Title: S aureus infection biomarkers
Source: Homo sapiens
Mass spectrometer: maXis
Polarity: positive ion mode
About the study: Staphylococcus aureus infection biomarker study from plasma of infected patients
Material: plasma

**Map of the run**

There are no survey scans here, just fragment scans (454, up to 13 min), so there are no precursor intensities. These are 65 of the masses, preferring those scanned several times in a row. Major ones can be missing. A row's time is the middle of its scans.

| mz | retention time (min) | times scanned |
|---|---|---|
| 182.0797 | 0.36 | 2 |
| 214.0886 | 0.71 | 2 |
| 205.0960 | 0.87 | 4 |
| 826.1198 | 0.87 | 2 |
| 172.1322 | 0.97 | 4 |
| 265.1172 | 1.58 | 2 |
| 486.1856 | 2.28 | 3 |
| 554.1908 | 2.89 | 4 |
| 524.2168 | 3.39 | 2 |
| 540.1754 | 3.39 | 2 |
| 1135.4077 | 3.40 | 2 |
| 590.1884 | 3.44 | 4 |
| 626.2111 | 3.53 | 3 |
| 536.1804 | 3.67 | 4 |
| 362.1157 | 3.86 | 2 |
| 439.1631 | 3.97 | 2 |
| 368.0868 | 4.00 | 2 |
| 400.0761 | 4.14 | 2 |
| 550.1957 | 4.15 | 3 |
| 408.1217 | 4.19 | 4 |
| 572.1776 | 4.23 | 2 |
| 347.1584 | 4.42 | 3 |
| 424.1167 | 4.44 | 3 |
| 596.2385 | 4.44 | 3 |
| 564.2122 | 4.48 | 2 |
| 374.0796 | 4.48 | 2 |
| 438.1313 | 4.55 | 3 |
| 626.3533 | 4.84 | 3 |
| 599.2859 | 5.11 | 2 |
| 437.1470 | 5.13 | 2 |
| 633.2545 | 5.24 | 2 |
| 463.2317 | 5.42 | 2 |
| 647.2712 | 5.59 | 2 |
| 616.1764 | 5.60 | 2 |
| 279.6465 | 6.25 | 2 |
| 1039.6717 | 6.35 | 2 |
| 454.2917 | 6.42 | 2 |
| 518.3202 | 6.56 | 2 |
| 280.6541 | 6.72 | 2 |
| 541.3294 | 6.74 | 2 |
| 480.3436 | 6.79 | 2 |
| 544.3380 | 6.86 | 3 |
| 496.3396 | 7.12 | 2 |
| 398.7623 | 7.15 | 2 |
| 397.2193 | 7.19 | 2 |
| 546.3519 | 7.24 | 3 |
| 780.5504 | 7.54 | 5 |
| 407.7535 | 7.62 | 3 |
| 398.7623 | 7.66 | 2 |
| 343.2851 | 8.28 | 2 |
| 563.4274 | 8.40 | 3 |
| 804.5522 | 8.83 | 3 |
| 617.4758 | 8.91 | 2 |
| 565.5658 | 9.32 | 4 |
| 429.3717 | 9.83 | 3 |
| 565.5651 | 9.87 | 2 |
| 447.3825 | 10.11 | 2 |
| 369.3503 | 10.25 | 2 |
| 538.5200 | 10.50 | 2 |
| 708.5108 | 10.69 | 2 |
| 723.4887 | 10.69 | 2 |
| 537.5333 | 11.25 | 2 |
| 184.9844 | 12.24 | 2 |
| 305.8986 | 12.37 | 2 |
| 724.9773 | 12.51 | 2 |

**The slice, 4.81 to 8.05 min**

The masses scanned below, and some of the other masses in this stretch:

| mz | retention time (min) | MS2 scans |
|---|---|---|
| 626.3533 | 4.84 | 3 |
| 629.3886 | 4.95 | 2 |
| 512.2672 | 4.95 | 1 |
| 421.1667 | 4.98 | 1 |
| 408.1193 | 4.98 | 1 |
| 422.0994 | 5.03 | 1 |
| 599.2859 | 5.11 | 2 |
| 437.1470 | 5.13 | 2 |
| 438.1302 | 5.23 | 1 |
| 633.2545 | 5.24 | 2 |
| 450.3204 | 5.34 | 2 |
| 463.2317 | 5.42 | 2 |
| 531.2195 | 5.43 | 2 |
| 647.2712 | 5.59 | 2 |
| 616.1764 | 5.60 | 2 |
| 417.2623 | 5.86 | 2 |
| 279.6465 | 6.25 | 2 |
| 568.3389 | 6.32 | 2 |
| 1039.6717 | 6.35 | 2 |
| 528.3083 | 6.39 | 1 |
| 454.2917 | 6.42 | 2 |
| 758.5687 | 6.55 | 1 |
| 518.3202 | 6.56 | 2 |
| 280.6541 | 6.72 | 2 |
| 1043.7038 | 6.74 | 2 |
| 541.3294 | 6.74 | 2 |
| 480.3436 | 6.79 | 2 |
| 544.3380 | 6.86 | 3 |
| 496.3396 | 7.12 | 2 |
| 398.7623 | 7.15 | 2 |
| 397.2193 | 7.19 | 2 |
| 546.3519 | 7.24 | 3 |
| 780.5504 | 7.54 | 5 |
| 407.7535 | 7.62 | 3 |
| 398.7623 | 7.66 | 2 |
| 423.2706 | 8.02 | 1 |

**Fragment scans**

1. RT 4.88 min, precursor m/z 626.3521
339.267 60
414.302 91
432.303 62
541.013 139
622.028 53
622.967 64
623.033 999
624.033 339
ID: Composition C32H52NO11+; not identified further. Some main peaks are unassigned, so the spectrum may be mixed.

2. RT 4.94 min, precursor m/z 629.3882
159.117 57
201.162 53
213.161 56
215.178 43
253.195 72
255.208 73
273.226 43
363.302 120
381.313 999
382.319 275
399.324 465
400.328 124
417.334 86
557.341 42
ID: Likely formula C33H56O11 ([M+H]+, ion C33H57O11+). Some main peaks are unassigned, so the spectrum may be mixed.

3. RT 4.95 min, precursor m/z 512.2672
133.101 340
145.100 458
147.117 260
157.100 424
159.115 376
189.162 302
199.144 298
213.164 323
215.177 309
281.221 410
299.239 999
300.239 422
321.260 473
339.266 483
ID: Small ions: 157.100 C12H13+, 147.117 C11H15+, 145.100 C11H13+, 133.101 C10H13+.

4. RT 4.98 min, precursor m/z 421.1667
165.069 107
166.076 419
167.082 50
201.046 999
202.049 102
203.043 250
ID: Likely formula C25H25ClN2O2 ([M+H]+, ion C25H26ClN2O2+). (p = 0.99). Likely class: Benzene and substituted derivatives.
Possible structures for C25H25ClN2O2 [M+H]+ (probability):
  O=C(O)c1ccc(CN2CCN(C(c3ccccc3)c3ccc(Cl)cc3)CC2)cc1 (0.13)
  Clc1ccc(C(c2ccccc2)N2CCN(Cc3ccc4c(c3)OCO4)CC2)cc1 (in silico) (0.05)
  none of these (0.82)
Assigned peaks:
  201.046 = C13H10Cl+
  165.069 = C13H9+

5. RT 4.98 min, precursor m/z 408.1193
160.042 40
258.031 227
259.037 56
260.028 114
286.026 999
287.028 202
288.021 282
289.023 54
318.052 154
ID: Tentative composition C20H23ClNO6+.

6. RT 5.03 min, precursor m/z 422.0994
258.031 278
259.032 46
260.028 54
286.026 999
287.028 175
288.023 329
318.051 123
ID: Likely O-Des[2-aminoethyl]-O-carboxymethyl dehydroamlodipine, CCOC(=O)c1c(COCC(=O)O)nc(C)c(C(=O)OC)c1-c1ccccc1Cl (C20H20ClNO7, [M+H]+). (p = 0.88). Likely class: Benzene and substituted derivatives.
Possible structures for C20H20ClNO7 [M+H]+ (probability):
  O-Des[2-aminoethyl]-O-carboxymethyl dehydroamlodipine, CCOC(=O)c1c(COCC(=O)O)nc(C)c(C(=O)OC)c1-c1ccccc1Cl (0.88)
  none of these (0.12)
Assigned peaks:
  318.051 = C16H13ClNO4+
  288.023 = C11H11ClNO6+
  286.026 = C15H9ClNO3+
  258.031 = C14H9ClNO2+

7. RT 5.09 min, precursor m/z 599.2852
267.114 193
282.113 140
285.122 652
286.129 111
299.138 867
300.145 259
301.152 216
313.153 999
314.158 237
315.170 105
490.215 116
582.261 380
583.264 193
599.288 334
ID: [M+H]+ of C34H38N4O6; a weak lead is C=CC1=C(C)C(=Cc2[nH]c(Cc3[nH]c(C=C4NC(=O)C(C)=C4C=C)c(C)c3CCC(=O)O)c(CCC(=O)OC)c2C)NC1=O or something close to it. (p = 0.51). Likely class: Tetrapyrroles and derivatives.
Possible structures for C34H38N4O6 [M+H]+ (probability):
  C=CC1=C(C)C(=Cc2[nH]c(Cc3[nH]c(C=C4NC(=O)C(C)=C4C=C)c(C)c3CCC(=O)O)c(CCC(=O)OC)c2C)NC1=O (0.10)
  C=CC1=C(C)C(=O)NC1=Cc1[nH]c(Cc2[nH]c(C=C3NC(=O)C(C)=C3C=C)c(C)c2CCC(=O)OC)c(CCC(=O)O)c1C (0.04)
  none of these (0.86)
Assigned peaks:
  599.288 = precursor
  582.261 = C34H36N3O6+
  313.153 = C18H21N2O3+
  301.152 = C17H21N2O3+
  299.138 = C17H19N2O3+
  285.122 = C16H17N2O3+
  267.114 = C21H15+

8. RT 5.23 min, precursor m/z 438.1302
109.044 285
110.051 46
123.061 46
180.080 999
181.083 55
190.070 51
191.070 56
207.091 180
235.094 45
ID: [M+H]+ of C20H18F7NO2; best candidate, uncertain: CC(OC1OCCNC1c1ccc(F)cc1)c1cc(C(F)(F)F)cc(C(F)(F)F)c1. (p = 0.57).
Possible structures for C20H18F7NO2 [M+H]+ (probability):
  CC(OC1OCCNC1c1ccc(F)cc1)c1cc(C(F)(F)F)cc(C(F)(F)F)c1 (0.57)
  none of these (0.43)
Assigned peaks:
  235.094 = C11H14F3O2+

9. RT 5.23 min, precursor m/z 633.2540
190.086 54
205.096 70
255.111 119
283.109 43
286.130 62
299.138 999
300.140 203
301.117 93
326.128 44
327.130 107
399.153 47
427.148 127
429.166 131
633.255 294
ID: Tentative composition C33H37N4O9+. (p = 0.66).
Assigned peaks:
  633.255 = precursor
  326.128 = C21H16N3O+
  301.117 = C16H17N2O4+
  299.138 = C17H19N2O3+
  283.109 = C21H15O+
  255.111 = C15H15N2O2+
  205.096 = C11H13N2O2+
  190.086 = C11H12NO2+

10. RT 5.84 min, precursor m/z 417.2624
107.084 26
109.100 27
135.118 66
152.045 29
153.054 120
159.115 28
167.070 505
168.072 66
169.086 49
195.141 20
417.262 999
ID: Composition C25H37O5+; not identified further. (p = 0.96).
Possible structures for C25H36O5 [M+H]+ (probability):
  C=C1CCC2C3(C)CCC(O)OC3CCC2(C)C1Cc1c(OC)oc(C)c(C)c1=O (0.21)
  none of these (0.79)
Assigned peaks:
  417.262 = precursor
  169.086 = C9H13O3+
  167.070 = C9H11O3+
  159.115 = C12H15+
  153.054 = C8H9O3+
  109.100 = C8H13+
  107.084 = C8H11+

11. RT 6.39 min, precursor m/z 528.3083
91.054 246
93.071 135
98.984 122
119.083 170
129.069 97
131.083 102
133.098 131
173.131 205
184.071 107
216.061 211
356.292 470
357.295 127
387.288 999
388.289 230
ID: Composition C27H47NO7P+; not identified further. (p = 0.97). Likely class: Glycerophospholipids.
Assigned peaks:
  387.288 = C25H39O3+
  356.292 = C24H38NO+
  216.061 = C5H15NO6P+
  184.071 = C5H15NO4P+
  173.131 = C13H17+
  129.069 = C10H9+
  98.984 = H4O4P+
  91.054 = C7H7+

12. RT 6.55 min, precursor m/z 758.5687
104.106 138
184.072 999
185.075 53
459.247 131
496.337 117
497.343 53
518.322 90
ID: Lipid: PC 34:2 (C42H80NO8P, [M+H]+).
Assigned peaks:
  518.322 = C26H49NO7P+
  496.337 = C24H51NO7P+
  459.247 = C23H40O7P+
  184.072 = C5H15NO4P+
  104.106 = C5H14NO+

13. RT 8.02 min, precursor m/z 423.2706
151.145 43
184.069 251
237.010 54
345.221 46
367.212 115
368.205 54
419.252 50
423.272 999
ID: Composition C22H40NaO6+; not identified further. Another ion of the same compound would help confirm this. (p = 0.96).
Assigned peaks:
  423.272 = precursor
  345.221 = C16H34NaO6+

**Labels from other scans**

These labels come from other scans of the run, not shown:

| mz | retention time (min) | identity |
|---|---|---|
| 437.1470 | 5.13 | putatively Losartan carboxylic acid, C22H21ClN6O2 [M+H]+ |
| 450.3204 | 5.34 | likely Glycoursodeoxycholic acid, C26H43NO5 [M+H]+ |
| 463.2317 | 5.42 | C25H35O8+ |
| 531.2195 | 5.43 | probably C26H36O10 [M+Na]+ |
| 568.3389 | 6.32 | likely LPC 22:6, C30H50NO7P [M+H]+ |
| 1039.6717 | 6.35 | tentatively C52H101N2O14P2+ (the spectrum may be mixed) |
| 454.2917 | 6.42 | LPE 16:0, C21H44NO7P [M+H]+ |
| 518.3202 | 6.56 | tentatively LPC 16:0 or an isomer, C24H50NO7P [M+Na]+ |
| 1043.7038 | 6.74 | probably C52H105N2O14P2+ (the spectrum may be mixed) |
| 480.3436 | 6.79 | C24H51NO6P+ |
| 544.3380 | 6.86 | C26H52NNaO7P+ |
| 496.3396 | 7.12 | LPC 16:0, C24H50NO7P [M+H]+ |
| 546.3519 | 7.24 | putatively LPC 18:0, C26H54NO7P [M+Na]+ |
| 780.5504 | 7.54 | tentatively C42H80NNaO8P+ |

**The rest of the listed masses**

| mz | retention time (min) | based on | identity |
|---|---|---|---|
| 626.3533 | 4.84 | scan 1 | probably C32H52NO11+ (the spectrum may be mixed) |
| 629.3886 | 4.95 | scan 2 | probably C33H56O11 [M+H]+ (the spectrum may be mixed) |
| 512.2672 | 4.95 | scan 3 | unassigned |
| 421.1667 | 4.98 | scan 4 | probably C25H25ClN2O2 [M+H]+ |
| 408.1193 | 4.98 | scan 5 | tentatively C20H23ClNO6+ |
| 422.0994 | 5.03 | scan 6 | likely O-Des[2-aminoethyl]-O-carboxymethyl dehydroamlodipine, C20H20ClNO7 [M+H]+ |
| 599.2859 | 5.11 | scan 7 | tentatively C=CC1=C(C)C(=Cc2[nH]c(Cc3[nH]c(C=C4NC(=O)C(C)=C4C=C)c(C)c3CCC(=O)O)c(CCC(=O)OC)c2C)NC1=O or an isomer, C34H38N4O6 [M+H]+ |
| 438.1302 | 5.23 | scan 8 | tentatively CC(OC1OCCNC1c1ccc(F)cc1)c1cc(C(F)(F)F)cc(C(F)(F)F)c1, C20H18F7NO2 [M+H]+ |
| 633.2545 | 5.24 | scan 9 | tentatively C33H37N4O9+ |
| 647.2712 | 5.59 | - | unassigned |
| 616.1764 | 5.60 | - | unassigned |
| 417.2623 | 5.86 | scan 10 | C25H37O5+ |
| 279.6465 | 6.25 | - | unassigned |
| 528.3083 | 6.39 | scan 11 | C27H47NO7P+ |
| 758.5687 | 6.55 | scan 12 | PC 34:2, C42H80NO8P [M+H]+ |
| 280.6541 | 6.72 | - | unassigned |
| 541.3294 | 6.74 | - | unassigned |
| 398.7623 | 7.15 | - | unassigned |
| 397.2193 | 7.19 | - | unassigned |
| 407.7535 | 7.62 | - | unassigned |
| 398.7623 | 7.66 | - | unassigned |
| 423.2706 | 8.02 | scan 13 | probably C22H40NaO6+ |